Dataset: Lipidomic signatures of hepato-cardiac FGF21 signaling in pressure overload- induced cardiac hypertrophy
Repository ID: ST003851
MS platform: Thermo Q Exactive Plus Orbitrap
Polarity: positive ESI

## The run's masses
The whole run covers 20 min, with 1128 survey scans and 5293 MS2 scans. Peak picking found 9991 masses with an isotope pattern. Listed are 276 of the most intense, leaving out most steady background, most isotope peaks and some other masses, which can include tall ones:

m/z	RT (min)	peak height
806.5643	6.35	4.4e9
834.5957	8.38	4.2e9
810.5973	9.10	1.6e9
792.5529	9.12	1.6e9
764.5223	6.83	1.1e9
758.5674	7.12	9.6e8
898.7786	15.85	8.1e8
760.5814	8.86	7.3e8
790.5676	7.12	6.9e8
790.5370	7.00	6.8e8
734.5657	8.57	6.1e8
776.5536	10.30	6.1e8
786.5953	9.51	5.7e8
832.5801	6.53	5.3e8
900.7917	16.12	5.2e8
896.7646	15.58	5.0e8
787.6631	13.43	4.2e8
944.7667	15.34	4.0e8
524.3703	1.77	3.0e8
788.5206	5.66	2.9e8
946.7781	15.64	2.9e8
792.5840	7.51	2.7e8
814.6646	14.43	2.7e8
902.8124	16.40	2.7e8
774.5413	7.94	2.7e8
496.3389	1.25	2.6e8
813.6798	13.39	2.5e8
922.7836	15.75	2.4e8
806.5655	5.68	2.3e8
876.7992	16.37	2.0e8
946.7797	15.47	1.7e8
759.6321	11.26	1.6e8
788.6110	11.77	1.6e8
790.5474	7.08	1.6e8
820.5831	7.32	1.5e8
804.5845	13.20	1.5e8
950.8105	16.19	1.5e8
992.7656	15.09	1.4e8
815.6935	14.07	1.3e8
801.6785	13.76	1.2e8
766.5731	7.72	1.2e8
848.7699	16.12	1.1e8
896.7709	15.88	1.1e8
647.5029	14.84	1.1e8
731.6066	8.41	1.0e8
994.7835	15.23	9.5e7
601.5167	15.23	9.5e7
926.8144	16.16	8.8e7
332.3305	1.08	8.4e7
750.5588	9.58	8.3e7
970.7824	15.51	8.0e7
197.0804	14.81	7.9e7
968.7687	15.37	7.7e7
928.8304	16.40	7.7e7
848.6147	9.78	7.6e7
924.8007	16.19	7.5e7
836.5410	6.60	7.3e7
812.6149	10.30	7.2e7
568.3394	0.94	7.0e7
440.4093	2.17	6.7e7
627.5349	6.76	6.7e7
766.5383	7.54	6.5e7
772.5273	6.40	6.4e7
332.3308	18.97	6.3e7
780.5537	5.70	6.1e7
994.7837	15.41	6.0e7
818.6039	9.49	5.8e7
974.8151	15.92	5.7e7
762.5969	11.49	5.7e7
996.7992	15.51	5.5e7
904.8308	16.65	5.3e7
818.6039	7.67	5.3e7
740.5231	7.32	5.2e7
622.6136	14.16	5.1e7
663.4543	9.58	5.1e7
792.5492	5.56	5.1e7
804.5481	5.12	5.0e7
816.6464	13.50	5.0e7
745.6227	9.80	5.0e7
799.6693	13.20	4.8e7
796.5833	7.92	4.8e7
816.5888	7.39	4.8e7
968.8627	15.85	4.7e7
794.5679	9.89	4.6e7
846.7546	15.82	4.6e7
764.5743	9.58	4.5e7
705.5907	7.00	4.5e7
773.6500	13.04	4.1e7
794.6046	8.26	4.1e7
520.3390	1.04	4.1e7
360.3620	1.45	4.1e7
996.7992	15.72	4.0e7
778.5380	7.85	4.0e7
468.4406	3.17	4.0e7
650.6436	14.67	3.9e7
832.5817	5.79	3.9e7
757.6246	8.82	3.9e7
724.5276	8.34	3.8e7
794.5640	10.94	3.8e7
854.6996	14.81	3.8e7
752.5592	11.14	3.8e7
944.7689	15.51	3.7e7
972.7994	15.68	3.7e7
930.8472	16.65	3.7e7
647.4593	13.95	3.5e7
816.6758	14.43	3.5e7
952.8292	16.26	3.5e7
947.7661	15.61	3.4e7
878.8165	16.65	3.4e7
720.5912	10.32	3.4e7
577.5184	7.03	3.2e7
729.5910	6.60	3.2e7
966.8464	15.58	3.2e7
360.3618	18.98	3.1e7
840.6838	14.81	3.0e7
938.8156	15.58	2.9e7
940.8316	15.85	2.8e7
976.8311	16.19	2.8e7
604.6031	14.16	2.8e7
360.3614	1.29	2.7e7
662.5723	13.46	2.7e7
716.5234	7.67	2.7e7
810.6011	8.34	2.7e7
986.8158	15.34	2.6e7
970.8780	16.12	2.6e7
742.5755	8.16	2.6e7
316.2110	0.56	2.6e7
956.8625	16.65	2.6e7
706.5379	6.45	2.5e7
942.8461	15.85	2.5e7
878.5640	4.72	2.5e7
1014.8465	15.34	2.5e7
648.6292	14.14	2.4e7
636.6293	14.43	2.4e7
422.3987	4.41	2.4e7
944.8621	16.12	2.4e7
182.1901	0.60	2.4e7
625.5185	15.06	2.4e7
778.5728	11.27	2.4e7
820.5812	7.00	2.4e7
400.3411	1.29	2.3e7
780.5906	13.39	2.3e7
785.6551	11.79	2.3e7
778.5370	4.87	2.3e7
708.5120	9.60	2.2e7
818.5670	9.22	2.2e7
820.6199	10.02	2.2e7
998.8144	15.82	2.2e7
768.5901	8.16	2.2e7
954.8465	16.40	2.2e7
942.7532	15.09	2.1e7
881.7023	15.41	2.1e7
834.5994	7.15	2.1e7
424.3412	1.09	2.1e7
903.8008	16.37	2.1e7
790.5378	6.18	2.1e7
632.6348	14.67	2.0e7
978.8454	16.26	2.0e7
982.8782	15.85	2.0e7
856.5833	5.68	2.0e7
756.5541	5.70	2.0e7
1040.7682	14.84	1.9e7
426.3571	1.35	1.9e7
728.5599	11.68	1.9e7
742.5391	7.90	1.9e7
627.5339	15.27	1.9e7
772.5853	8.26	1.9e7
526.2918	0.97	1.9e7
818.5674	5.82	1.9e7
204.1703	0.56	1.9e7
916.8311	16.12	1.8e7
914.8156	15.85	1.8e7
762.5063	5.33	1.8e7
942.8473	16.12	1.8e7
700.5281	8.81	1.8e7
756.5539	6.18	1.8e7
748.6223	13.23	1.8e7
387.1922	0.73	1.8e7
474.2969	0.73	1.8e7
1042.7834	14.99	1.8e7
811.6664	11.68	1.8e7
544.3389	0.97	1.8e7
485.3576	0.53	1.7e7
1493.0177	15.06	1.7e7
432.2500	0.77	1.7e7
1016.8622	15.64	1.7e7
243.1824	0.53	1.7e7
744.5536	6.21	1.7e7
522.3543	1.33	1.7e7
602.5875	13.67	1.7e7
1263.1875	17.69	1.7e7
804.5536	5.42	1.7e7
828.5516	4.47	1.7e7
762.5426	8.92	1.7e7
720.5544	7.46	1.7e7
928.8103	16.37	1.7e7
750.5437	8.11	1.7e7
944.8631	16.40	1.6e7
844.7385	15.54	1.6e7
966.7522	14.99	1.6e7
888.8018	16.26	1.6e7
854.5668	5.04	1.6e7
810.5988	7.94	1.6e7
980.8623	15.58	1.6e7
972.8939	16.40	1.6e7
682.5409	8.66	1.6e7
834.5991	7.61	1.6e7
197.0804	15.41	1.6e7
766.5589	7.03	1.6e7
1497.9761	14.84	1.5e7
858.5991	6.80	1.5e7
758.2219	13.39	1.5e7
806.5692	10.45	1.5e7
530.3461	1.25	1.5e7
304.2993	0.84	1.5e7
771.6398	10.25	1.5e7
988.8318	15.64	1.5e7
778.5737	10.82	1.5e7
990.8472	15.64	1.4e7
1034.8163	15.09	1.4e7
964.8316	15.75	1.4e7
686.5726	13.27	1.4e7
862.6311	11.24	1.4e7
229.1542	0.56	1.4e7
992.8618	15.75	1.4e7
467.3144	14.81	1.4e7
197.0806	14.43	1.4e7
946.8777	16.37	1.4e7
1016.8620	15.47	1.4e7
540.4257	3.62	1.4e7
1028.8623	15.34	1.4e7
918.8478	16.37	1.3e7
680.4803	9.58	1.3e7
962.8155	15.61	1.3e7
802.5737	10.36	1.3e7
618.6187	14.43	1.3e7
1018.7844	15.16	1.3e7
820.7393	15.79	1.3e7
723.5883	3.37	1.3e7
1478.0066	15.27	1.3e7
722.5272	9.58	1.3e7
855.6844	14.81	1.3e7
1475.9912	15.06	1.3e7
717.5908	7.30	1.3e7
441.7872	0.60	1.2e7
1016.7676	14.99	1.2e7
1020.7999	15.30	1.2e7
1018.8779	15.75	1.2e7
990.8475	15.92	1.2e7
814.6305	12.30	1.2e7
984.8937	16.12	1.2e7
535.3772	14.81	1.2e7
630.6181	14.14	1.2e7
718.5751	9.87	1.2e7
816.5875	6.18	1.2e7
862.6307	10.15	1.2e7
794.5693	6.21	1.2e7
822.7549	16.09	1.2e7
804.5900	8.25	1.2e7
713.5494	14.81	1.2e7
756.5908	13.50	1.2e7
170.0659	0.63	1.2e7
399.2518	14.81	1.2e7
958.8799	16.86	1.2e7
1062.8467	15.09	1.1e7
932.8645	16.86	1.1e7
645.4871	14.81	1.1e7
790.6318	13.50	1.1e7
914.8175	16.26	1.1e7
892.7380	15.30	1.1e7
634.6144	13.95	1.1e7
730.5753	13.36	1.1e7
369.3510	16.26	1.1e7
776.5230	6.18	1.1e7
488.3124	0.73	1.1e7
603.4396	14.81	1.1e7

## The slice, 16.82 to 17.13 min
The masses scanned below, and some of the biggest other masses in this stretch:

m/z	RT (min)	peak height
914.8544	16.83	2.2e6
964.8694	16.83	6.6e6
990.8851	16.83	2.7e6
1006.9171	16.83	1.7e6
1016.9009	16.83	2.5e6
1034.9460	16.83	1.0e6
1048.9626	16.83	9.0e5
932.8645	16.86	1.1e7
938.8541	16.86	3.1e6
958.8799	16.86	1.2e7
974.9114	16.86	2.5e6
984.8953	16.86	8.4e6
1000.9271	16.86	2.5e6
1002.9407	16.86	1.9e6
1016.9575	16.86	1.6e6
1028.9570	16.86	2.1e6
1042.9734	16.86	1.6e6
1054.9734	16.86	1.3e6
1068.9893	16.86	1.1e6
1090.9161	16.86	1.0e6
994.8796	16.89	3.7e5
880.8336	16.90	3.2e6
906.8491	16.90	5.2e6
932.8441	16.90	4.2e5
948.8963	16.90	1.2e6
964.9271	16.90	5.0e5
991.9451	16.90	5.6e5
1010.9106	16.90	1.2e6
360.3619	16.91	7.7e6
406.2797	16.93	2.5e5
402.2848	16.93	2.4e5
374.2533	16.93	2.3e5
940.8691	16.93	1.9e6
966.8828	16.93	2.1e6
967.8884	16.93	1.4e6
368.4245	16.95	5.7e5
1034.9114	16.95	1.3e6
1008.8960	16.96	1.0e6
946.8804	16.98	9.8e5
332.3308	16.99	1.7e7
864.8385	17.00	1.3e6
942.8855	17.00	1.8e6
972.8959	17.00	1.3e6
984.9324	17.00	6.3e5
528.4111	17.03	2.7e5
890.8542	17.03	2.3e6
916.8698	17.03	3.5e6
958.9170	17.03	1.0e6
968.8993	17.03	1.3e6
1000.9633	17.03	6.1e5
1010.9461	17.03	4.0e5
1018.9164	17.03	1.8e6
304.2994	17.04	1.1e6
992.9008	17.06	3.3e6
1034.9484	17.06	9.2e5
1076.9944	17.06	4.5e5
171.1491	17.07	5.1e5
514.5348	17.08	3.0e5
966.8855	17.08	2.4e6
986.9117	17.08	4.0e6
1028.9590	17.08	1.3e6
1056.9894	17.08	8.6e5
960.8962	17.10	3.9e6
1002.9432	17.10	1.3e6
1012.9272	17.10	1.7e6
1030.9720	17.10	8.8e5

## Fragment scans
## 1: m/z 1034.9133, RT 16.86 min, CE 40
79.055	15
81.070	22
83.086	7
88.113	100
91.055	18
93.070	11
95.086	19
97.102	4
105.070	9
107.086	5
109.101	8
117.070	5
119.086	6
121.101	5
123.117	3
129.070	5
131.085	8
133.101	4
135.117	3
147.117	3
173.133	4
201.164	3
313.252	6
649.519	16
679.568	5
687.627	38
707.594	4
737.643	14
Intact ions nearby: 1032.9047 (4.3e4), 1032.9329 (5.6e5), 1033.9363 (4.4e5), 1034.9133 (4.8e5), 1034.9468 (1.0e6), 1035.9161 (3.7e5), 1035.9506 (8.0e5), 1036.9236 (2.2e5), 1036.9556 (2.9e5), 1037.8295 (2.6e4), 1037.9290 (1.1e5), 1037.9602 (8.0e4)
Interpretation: Ion formula C67H120NO6+; adduct and structure open. Confidence 0.93.
Peak formulas, by exact mass:
737.643: C49H85O4+
687.627: C45H83O4+
679.568: C45H75O4+
649.519: C43H69O4+
313.252: C22H33O+
133.101: C10H13+
131.085: C10H11+
129.070: C10H9+
121.101: C9H13+
119.086: C9H11+
117.070: C9H9+
109.101: C8H13+
107.086: C8H11+
105.070: C8H9+
97.102: C7H13+
95.086: C7H11+
93.070: C7H9+
91.055: C7H7+
83.086: C6H11+
81.070: C6H9+
79.055: C6H7+

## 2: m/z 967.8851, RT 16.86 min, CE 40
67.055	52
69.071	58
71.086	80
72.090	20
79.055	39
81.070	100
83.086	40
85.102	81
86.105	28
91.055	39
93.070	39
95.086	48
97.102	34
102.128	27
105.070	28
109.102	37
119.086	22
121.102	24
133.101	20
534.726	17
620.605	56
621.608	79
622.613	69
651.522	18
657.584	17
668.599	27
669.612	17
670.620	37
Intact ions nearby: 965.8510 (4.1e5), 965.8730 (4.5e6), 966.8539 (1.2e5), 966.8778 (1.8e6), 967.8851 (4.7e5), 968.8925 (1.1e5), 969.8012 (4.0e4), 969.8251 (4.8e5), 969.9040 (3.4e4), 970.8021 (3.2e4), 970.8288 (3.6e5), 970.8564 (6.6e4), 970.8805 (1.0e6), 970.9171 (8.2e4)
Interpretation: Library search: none. No confident formula. Small ions: 133.101 C10H13+, 121.102 C9H13+, 119.086 C9H11+, 109.102 C8H13+, 105.070 C8H9+, 102.128 C6H16N+, 97.102 C7H13+, 95.086 C7H11+, 93.070 C7H9+, 91.055 C7H7+, 85.102 C6H13+, 83.086 C6H11+, 81.070 C6H9+, 79.055 C6H7+, 71.086 C5H11+, 69.071 C5H9+, 67.055 C5H7+. Often a marker: 91.055 (benzyl or tropylium); isomers are possible.

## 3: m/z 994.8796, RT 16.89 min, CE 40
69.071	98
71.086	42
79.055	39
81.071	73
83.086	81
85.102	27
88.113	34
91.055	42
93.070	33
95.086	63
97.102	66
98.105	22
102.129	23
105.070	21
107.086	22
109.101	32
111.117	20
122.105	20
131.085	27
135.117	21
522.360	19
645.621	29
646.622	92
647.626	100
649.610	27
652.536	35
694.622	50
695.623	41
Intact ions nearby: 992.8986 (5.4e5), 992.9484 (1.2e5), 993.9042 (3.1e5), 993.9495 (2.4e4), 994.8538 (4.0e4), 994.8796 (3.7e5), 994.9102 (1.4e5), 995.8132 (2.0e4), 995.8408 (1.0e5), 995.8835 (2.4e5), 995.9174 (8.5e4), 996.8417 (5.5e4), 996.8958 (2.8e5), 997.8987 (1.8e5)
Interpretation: Ion formula C64H116NO6+; adduct and structure open. Confidence 0.91.
Peak formulas, by exact mass:
695.623: C43H83O6+
645.621: C43H81O3+
135.117: C10H15+
131.085: C10H11+
111.117: C8H15+
109.101: C8H13+
107.086: C8H11+
105.070: C8H9+
97.102: C7H13+
95.086: C7H11+
93.070: C7H9+
91.055: C7H7+
85.102: C6H13+
83.086: C6H11+
81.071: C6H9+
79.055: C6H7+
71.086: C5H11+
69.071: C5H9+

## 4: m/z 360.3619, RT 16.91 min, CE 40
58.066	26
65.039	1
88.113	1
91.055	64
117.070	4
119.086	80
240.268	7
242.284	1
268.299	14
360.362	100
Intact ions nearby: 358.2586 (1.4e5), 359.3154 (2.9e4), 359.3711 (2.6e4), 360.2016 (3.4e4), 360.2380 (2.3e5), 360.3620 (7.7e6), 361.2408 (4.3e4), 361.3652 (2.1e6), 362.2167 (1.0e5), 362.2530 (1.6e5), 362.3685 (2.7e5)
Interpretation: Ion C25H46N+, likely [M]+ of C25H46N; structure open. Confidence 0.97. Class: Benzene and substituted derivatives.
Ranked candidates for C25H46N [M]+:
(4-ethylphenyl)methyl-dimethyl-tetradecylazanium, CCCCCCCCCCCCCC[N+](C)(C)Cc1ccc(CC)cc1 (0.49)
Cetalkonium, CCCCCCCCCCCCCCCC[N+](C)(C)Cc1ccccc1 (0.13)
something else (0.38)
Peak formulas, by exact mass:
360.362: precursor
268.299: C18H38N+ (C7H8 lost)
240.268: C16H34N+ (C9H12 lost)
119.086: C9H11+
117.070: C9H9+
91.055: C7H7+
58.066: C3H8N+

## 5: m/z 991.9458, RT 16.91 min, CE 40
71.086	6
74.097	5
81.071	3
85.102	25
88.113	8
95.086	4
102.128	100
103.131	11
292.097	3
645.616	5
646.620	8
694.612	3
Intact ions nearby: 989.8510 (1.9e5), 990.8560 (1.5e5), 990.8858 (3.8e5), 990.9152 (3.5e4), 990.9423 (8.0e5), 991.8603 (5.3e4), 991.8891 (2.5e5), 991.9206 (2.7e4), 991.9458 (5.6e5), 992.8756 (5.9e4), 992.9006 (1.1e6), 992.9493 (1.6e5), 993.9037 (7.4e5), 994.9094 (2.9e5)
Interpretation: Ion formula probably C63H124NO6+. The selected precursor is its M+1 isotope peak. Confidence 0.82.

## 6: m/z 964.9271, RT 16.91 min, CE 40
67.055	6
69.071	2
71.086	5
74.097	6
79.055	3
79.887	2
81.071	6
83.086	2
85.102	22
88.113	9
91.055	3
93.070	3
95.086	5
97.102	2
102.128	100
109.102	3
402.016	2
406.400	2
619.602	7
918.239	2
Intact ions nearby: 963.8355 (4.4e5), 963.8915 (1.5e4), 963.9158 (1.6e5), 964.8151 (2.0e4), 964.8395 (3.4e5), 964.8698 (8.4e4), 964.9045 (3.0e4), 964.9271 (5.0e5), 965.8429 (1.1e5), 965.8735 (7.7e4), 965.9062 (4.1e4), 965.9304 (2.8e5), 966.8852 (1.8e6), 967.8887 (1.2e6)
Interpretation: Ion formula probably C61H122NO6+. Confidence 0.85.
Peak formulas, by exact mass:
619.602: C41H79O3+
95.086: C7H11+
85.102: C6H13+
81.071: C6H9+
71.086: C5H11+
67.055: C5H7+

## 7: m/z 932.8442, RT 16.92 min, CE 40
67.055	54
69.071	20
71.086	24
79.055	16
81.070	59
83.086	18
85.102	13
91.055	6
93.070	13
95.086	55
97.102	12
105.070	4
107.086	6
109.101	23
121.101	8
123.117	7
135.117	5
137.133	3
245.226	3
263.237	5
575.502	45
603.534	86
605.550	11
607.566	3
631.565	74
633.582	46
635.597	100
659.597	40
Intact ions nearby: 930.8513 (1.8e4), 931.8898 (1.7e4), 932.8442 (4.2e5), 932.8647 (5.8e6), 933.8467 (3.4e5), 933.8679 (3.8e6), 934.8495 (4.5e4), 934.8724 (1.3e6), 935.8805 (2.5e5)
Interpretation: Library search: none. No confident formula. Small ions: 123.117 C9H15+, 121.101 C9H13+, 109.101 C8H13+, 107.086 C8H11+, 97.102 C7H13+, 95.086 C7H11+, 93.070 C7H9+, 91.055 C7H7+, 85.102 C6H13+, 83.086 C6H11+, 81.070 C6H9+, 79.055 C6H7+, 71.086 C5H11+, 69.071 C5H9+, 67.055 C5H7+. The spectrum may be mixed.

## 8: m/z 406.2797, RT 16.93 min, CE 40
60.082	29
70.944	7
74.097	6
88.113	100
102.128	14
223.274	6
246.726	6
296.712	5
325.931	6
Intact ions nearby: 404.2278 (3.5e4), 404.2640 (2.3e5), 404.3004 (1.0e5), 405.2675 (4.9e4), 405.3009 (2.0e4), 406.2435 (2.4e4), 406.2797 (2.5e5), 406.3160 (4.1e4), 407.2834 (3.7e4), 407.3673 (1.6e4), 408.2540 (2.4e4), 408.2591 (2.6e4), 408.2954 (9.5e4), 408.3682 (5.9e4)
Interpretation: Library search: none. Tentative formulas, best first: C20H40NO7+, score 0.68. Small ions: 102.128 C6H16N+, 88.113 C5H14N+, 74.097 C4H12N+, 60.082 C3H10N+.

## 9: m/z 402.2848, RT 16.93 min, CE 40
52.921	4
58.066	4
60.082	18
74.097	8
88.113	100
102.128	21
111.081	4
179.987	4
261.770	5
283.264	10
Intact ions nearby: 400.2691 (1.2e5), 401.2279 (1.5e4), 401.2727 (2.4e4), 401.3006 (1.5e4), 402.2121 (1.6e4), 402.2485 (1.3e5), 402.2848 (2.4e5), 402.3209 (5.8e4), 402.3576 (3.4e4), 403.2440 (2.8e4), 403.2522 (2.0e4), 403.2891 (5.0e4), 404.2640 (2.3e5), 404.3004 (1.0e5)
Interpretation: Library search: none. Tentative formulas, best first: C21H40NO6+, score 0.85. Under C21H40NO6+: assigned ions: 283.264 C18H35O2+, 111.081 C7H11O+, 102.128 C6H16N+, 88.113 C5H14N+, 74.097 C4H12N+, 60.082 C3H10N+. The spectrum may be mixed.

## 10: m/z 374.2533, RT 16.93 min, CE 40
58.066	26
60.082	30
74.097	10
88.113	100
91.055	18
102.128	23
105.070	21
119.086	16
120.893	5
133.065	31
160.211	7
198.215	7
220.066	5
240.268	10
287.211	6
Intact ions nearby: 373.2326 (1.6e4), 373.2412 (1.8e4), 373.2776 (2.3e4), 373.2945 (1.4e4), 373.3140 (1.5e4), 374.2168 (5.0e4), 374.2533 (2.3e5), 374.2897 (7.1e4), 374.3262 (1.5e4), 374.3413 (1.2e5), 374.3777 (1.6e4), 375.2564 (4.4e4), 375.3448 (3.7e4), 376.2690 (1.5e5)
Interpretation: Ion formula probably C19H36NO6+. Confidence 0.73. The spectrum may be mixed.
Peak formulas, by exact mass:
240.268: C16H34N+ (C3H2O6 lost)
133.065: C9H9O+
119.086: C9H11+
105.070: C8H9+
102.128: C6H16N+
91.055: C7H7+
88.113: C5H14N+
74.097: C4H12N+
60.082: C3H10N+
58.066: C3H8N+

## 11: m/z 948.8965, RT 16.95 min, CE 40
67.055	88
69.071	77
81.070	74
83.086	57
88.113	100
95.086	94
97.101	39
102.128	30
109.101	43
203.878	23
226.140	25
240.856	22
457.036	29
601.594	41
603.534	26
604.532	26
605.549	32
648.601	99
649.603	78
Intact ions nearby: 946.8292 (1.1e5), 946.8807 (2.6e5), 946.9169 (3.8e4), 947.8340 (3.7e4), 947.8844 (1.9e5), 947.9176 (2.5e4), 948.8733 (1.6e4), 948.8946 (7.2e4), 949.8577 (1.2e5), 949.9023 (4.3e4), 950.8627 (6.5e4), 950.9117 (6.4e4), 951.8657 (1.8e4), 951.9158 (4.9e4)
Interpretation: Ion formula probably C60H118NO6+. A better scan would help confirm this. Confidence 0.88.
Peak formulas, by exact mass:
605.549: C39H73O4+
601.594: C41H77O2+
109.101: C8H13+
102.128: C6H16N+
97.101: C7H13+
95.086: C7H11+
88.113: C5H14N+
83.086: C6H11+
81.070: C6H9+
69.071: C5H9+
67.055: C5H7+

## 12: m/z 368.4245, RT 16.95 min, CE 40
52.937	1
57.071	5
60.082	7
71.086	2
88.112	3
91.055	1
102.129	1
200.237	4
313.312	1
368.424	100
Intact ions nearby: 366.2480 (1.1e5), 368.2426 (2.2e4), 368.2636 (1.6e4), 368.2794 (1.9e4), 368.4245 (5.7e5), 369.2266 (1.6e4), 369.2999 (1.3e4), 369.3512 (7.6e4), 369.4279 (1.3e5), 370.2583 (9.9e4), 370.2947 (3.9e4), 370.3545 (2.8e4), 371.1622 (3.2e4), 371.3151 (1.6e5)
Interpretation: Ion formula C25H54N+; adduct and structure open. Confidence 0.96.
Peak formulas, by exact mass:
368.424: precursor
200.237: C13H30N+ (C12H24 lost)
102.129: C6H16N+
88.112: C5H14N+
71.086: C5H11+
60.082: C3H10N+
57.071: C4H9+

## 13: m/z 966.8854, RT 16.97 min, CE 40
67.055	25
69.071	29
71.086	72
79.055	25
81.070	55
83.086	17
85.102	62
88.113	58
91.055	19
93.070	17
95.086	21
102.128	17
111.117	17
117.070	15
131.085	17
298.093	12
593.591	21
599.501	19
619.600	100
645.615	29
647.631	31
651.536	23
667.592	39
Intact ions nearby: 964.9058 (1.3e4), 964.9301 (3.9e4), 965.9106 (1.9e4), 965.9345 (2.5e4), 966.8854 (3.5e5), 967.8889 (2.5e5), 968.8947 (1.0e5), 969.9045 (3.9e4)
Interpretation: Ion formula probably C63H116NO5+. Another ion of the same compound would help confirm this. Confidence 0.87.
Peak formulas, by exact mass:
667.592: C44H77NO3+•
131.085: C10H11+
117.070: C9H9+
111.117: C8H15+
102.128: C6H16N+
95.086: C7H11+
93.070: C7H9+
91.055: C7H7+
88.113: C5H14N+
85.102: C6H13+
83.086: C6H11+
81.070: C6H9+
79.055: C6H7+
71.086: C5H11+
69.071: C5H9+
67.055: C5H7+

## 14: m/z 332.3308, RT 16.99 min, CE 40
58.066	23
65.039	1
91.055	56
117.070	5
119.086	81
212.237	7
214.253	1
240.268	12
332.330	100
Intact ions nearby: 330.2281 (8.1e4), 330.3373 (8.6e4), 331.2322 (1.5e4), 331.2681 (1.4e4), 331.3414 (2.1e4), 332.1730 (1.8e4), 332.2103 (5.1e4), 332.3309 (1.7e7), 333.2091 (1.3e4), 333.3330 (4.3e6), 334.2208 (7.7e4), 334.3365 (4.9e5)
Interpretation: Ion formula probably C23H42N+. Confidence 0.79.
Ranked candidates for C23H42N [M]+:
dodecyl-[(4-ethylphenyl)methyl]-dimethylazanium, CCCCCCCCCCCC[N+](C)(C)Cc1ccc(CC)cc1 (0.27)
Benzyl-dimethyl-tetradecylammonium, CCCCCCCCCCCCCC[N+](C)(C)Cc1ccccc1 (0.08)
dodecyl-dimethyl-(1-phenylpropan-2-yl)azanium, CCCCCCCCCCCC[N+](C)(C)C(C)Cc1ccccc1 (0.06)
something else (0.59)
Peak formulas, by exact mass:
332.330: precursor
240.268: C16H34N+ (C7H8 lost)
212.237: C14H30N+ (C9H12 lost)
119.086: C9H11+
117.070: C9H9+
91.055: C7H7+
58.066: C3H8N+

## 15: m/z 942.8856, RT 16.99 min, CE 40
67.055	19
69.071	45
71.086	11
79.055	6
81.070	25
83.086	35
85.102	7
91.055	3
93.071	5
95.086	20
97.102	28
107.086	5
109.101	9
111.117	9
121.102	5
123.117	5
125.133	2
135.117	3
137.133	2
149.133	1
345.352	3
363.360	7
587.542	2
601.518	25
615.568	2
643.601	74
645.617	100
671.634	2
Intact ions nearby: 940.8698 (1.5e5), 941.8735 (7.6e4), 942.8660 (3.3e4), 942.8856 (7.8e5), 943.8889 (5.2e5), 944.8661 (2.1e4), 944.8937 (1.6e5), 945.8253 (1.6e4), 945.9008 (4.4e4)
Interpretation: Ion formula probably C61H116NO5+. Confidence 0.55.
Peak formulas, by exact mass:
645.617: C43H81O3+
643.601: C43H79O3+
601.518: C39H69O4+
123.117: C9H15+
121.102: C9H13+
111.117: C8H15+
109.101: C8H13+
107.086: C8H11+
97.102: C7H13+
95.086: C7H11+
93.071: C7H9+
85.102: C6H13+
83.086: C6H11+
81.070: C6H9+
79.055: C6H7+
71.086: C5H11+
69.071: C5H9+
67.055: C5H7+

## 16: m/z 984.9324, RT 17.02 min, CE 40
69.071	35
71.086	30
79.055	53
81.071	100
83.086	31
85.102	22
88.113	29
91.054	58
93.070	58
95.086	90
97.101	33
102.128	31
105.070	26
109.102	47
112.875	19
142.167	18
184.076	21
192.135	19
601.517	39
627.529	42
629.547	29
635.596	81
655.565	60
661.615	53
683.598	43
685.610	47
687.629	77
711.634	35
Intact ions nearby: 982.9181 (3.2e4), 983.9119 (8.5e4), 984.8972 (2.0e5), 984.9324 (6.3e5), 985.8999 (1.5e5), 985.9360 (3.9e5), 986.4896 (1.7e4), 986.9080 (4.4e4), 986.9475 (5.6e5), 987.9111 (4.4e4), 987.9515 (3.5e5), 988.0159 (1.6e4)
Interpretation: Ion formula probably C64H122NO5+. Another ion of the same compound would help confirm this. Confidence 0.54.
Peak formulas, by exact mass:
687.629: C45H83O4+
661.615: C43H81O4+
635.596: C41H79O4+
184.076: C12H10NO+
109.102: C8H13+
105.070: C8H9+
102.128: C6H16N+
97.101: C7H13+
95.086: C7H11+
93.070: C7H9+
91.054: C7H7+
88.113: C5H14N+
85.102: C6H13+
83.086: C6H11+
81.071: C6H9+
79.055: C6H7+
71.086: C5H11+
69.071: C5H9+

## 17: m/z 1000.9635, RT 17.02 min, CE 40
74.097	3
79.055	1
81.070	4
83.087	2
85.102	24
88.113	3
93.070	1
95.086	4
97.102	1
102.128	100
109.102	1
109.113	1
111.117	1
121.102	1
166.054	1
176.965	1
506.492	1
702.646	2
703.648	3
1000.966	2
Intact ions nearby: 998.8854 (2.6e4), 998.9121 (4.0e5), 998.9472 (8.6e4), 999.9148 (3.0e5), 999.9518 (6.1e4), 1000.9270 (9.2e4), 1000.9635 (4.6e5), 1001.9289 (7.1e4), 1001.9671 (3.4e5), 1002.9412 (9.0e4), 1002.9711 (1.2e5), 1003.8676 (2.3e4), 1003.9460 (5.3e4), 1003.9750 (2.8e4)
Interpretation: Ion formula probably C65H126NO5+. Another ion of the same compound would help confirm this. Confidence 0.55.
Peak formulas, by exact mass:
1000.966: precursor
102.128: C6H16N+
85.102: C6H13+

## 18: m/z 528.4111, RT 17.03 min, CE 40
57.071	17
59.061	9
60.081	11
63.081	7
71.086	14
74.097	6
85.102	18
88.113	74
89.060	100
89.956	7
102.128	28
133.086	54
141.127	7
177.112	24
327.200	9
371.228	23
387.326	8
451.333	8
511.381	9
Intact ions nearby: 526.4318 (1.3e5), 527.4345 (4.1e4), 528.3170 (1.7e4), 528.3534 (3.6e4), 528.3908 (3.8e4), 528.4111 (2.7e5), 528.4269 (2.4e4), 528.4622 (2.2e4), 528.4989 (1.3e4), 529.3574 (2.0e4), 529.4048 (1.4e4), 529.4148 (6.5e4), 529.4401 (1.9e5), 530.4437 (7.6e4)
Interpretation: Ion formula C26H58NO9+; adduct and structure open. Confidence 0.92. Class: Organooxygen compounds.
Peak formulas, by exact mass:
371.228: C16H35O9+ (C10H23N lost)
177.112: C8H17O4+
133.086: C6H13O3+
89.060: C4H9O2+
85.102: C6H13+
71.086: C5H11+
57.071: C4H9+

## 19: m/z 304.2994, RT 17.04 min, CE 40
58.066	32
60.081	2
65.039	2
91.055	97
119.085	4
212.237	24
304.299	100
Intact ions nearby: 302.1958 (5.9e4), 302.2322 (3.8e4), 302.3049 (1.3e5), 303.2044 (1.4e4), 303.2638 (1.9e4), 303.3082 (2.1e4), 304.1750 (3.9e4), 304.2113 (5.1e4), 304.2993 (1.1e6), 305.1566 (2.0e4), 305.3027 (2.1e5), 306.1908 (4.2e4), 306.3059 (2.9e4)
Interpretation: Benzododecinium, CCCCCCCCCCCC[N+](C)(C)Cc1ccccc1 or a close isomer (C21H38N, [M]+). Confidence 0.97. Class: Benzene and substituted derivatives.
Peak formulas, by exact mass:
304.299: precursor
212.237: C14H30N+ (C7H8 lost)
119.085: C9H11+ (C12H27N lost)
91.055: C7H7+
58.066: C3H8N+

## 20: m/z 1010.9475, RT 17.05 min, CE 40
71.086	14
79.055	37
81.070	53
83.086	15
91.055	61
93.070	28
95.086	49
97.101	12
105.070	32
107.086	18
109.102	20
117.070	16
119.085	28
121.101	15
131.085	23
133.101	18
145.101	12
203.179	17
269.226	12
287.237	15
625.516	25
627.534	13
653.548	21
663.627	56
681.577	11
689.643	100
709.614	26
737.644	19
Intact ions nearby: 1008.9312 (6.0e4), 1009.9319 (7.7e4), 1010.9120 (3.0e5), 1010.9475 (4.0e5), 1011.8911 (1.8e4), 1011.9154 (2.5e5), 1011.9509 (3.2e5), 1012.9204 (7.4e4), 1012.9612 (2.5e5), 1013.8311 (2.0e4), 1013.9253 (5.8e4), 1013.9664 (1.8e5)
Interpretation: Ion formula probably C66H124NO5+. Another ion of the same compound would help confirm this. Confidence 0.61.
Peak formulas, by exact mass:
689.643: C45H85O4+
663.627: C43H83O4+
627.534: C41H71O4+
287.237: C20H31O+
269.226: C20H29+
203.179: C15H23+
145.101: C11H13+
133.101: C10H13+
131.085: C10H11+
121.101: C9H13+
119.085: C9H11+
117.070: C9H9+
109.102: C8H13+
107.086: C8H11+
105.070: C8H9+
97.101: C7H13+
95.086: C7H11+
93.070: C7H9+
91.055: C7H7+
83.086: C6H11+
81.070: C6H9+
79.055: C6H7+
71.086: C5H11+

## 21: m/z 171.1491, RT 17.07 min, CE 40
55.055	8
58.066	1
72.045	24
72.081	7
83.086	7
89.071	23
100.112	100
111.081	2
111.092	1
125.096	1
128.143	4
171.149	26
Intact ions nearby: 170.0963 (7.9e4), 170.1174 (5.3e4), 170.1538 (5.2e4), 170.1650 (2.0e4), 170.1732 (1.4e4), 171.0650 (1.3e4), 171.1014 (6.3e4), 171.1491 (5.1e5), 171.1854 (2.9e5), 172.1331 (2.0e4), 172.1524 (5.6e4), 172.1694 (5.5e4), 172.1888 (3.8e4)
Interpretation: Ion C9H19N2O+, likely [M+H]+ of C9H18N2O; structure open. Confidence 0.89.
Peak formulas, by exact mass:
171.149: precursor
100.112: C6H14N+ (C3H5NO lost)
89.071: C3H9N2O+ (C6H10 lost)
83.086: C6H11+ (C3H8N2O lost)
72.081: C4H10N+ (C5H9NO lost)
72.045: C3H6NO+ (C6H13N lost)
55.055: C4H7+ (C5H12N2O lost)

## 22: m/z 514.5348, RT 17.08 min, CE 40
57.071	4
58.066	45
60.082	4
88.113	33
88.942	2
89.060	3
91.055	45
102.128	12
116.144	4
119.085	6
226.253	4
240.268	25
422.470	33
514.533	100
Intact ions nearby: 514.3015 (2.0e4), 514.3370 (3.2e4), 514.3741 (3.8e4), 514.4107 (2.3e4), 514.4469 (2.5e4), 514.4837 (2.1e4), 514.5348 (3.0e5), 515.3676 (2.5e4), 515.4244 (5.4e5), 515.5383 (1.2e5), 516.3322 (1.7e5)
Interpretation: Ion C36H68N+, likely [M]+ of C36H68N; structure open. Confidence 0.95. Class: Benzene and substituted derivatives.
Peak formulas, by exact mass:
514.533: precursor
240.268: C16H34N+
226.253: C15H32N+
119.085: C9H11+
116.144: C7H18N+
102.128: C6H16N+
91.055: C7H7+
88.113: C5H14N+
60.082: C3H10N+
58.066: C3H8N+
57.071: C4H9+

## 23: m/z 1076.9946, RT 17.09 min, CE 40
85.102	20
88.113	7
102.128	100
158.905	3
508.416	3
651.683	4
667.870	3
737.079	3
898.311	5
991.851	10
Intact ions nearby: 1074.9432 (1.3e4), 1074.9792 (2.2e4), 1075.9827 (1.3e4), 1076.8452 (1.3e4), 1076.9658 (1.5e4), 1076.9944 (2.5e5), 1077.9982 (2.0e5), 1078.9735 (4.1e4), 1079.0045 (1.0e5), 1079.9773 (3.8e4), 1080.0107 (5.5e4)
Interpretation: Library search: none. No confident formula. Small ions: 102.128 C6H16N+, 88.113 C5H14N+, 85.102 C6H13+.

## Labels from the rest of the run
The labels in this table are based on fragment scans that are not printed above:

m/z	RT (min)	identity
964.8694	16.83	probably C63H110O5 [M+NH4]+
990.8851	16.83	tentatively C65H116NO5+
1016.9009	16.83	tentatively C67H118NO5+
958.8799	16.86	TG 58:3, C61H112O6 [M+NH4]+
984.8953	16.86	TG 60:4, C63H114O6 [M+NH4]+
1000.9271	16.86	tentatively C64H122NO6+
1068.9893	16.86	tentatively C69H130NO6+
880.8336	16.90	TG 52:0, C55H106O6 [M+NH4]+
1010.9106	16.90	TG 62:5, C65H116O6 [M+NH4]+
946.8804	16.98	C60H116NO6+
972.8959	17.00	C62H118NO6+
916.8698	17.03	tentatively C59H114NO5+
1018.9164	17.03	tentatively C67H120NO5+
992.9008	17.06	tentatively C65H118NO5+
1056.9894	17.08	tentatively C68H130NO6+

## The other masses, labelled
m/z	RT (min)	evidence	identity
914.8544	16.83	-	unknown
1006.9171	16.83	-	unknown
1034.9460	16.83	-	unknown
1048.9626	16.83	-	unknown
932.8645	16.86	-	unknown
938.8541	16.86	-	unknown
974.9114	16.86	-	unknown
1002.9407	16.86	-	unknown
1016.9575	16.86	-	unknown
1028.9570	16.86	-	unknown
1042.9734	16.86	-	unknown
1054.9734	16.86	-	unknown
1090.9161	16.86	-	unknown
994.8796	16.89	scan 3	C64H116NO6+
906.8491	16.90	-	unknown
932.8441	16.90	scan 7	unknown
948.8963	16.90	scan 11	tentatively C60H118NO6+
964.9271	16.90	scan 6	tentatively C61H122NO6+
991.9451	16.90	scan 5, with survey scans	probably an isotope peak of 990.9415
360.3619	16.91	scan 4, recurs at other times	probably C25H46N [M]+ (perhaps background, or a peak's tail)
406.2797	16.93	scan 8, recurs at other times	unknown (perhaps background, or a peak's tail)
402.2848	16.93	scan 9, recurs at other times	unknown (perhaps background, or a peak's tail)
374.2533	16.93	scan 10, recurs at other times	tentatively C19H36NO6+ (the spectrum may be mixed) (perhaps background, or a peak's tail)
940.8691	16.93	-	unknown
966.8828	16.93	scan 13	tentatively C63H116NO5+
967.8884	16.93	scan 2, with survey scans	probably an isotope peak of 966.8828
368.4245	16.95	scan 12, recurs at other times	C25H54N+ (perhaps background, or a peak's tail)
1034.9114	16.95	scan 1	C67H120NO6+
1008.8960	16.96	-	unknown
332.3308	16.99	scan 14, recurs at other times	tentatively C23H42N+ (perhaps background, or a peak's tail)
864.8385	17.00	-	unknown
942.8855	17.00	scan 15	tentatively C61H116NO5+
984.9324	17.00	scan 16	tentatively C64H122NO5+
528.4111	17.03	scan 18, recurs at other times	C26H58NO9+ (perhaps background, or a peak's tail)
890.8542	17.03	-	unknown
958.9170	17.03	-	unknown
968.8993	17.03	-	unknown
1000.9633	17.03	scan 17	tentatively C65H126NO5+
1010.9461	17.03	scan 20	tentatively C66H124NO5+
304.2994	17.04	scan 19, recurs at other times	Benzododecinium or an isomer, C21H38N [M]+, usually a lab contaminant (perhaps background, or a peak's tail)
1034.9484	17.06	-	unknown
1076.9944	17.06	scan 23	unknown
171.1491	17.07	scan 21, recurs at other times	probably C9H18N2O [M+H]+ (perhaps background, or a peak's tail)
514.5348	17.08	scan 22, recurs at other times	probably C36H68N [M]+ (perhaps background, or a peak's tail)
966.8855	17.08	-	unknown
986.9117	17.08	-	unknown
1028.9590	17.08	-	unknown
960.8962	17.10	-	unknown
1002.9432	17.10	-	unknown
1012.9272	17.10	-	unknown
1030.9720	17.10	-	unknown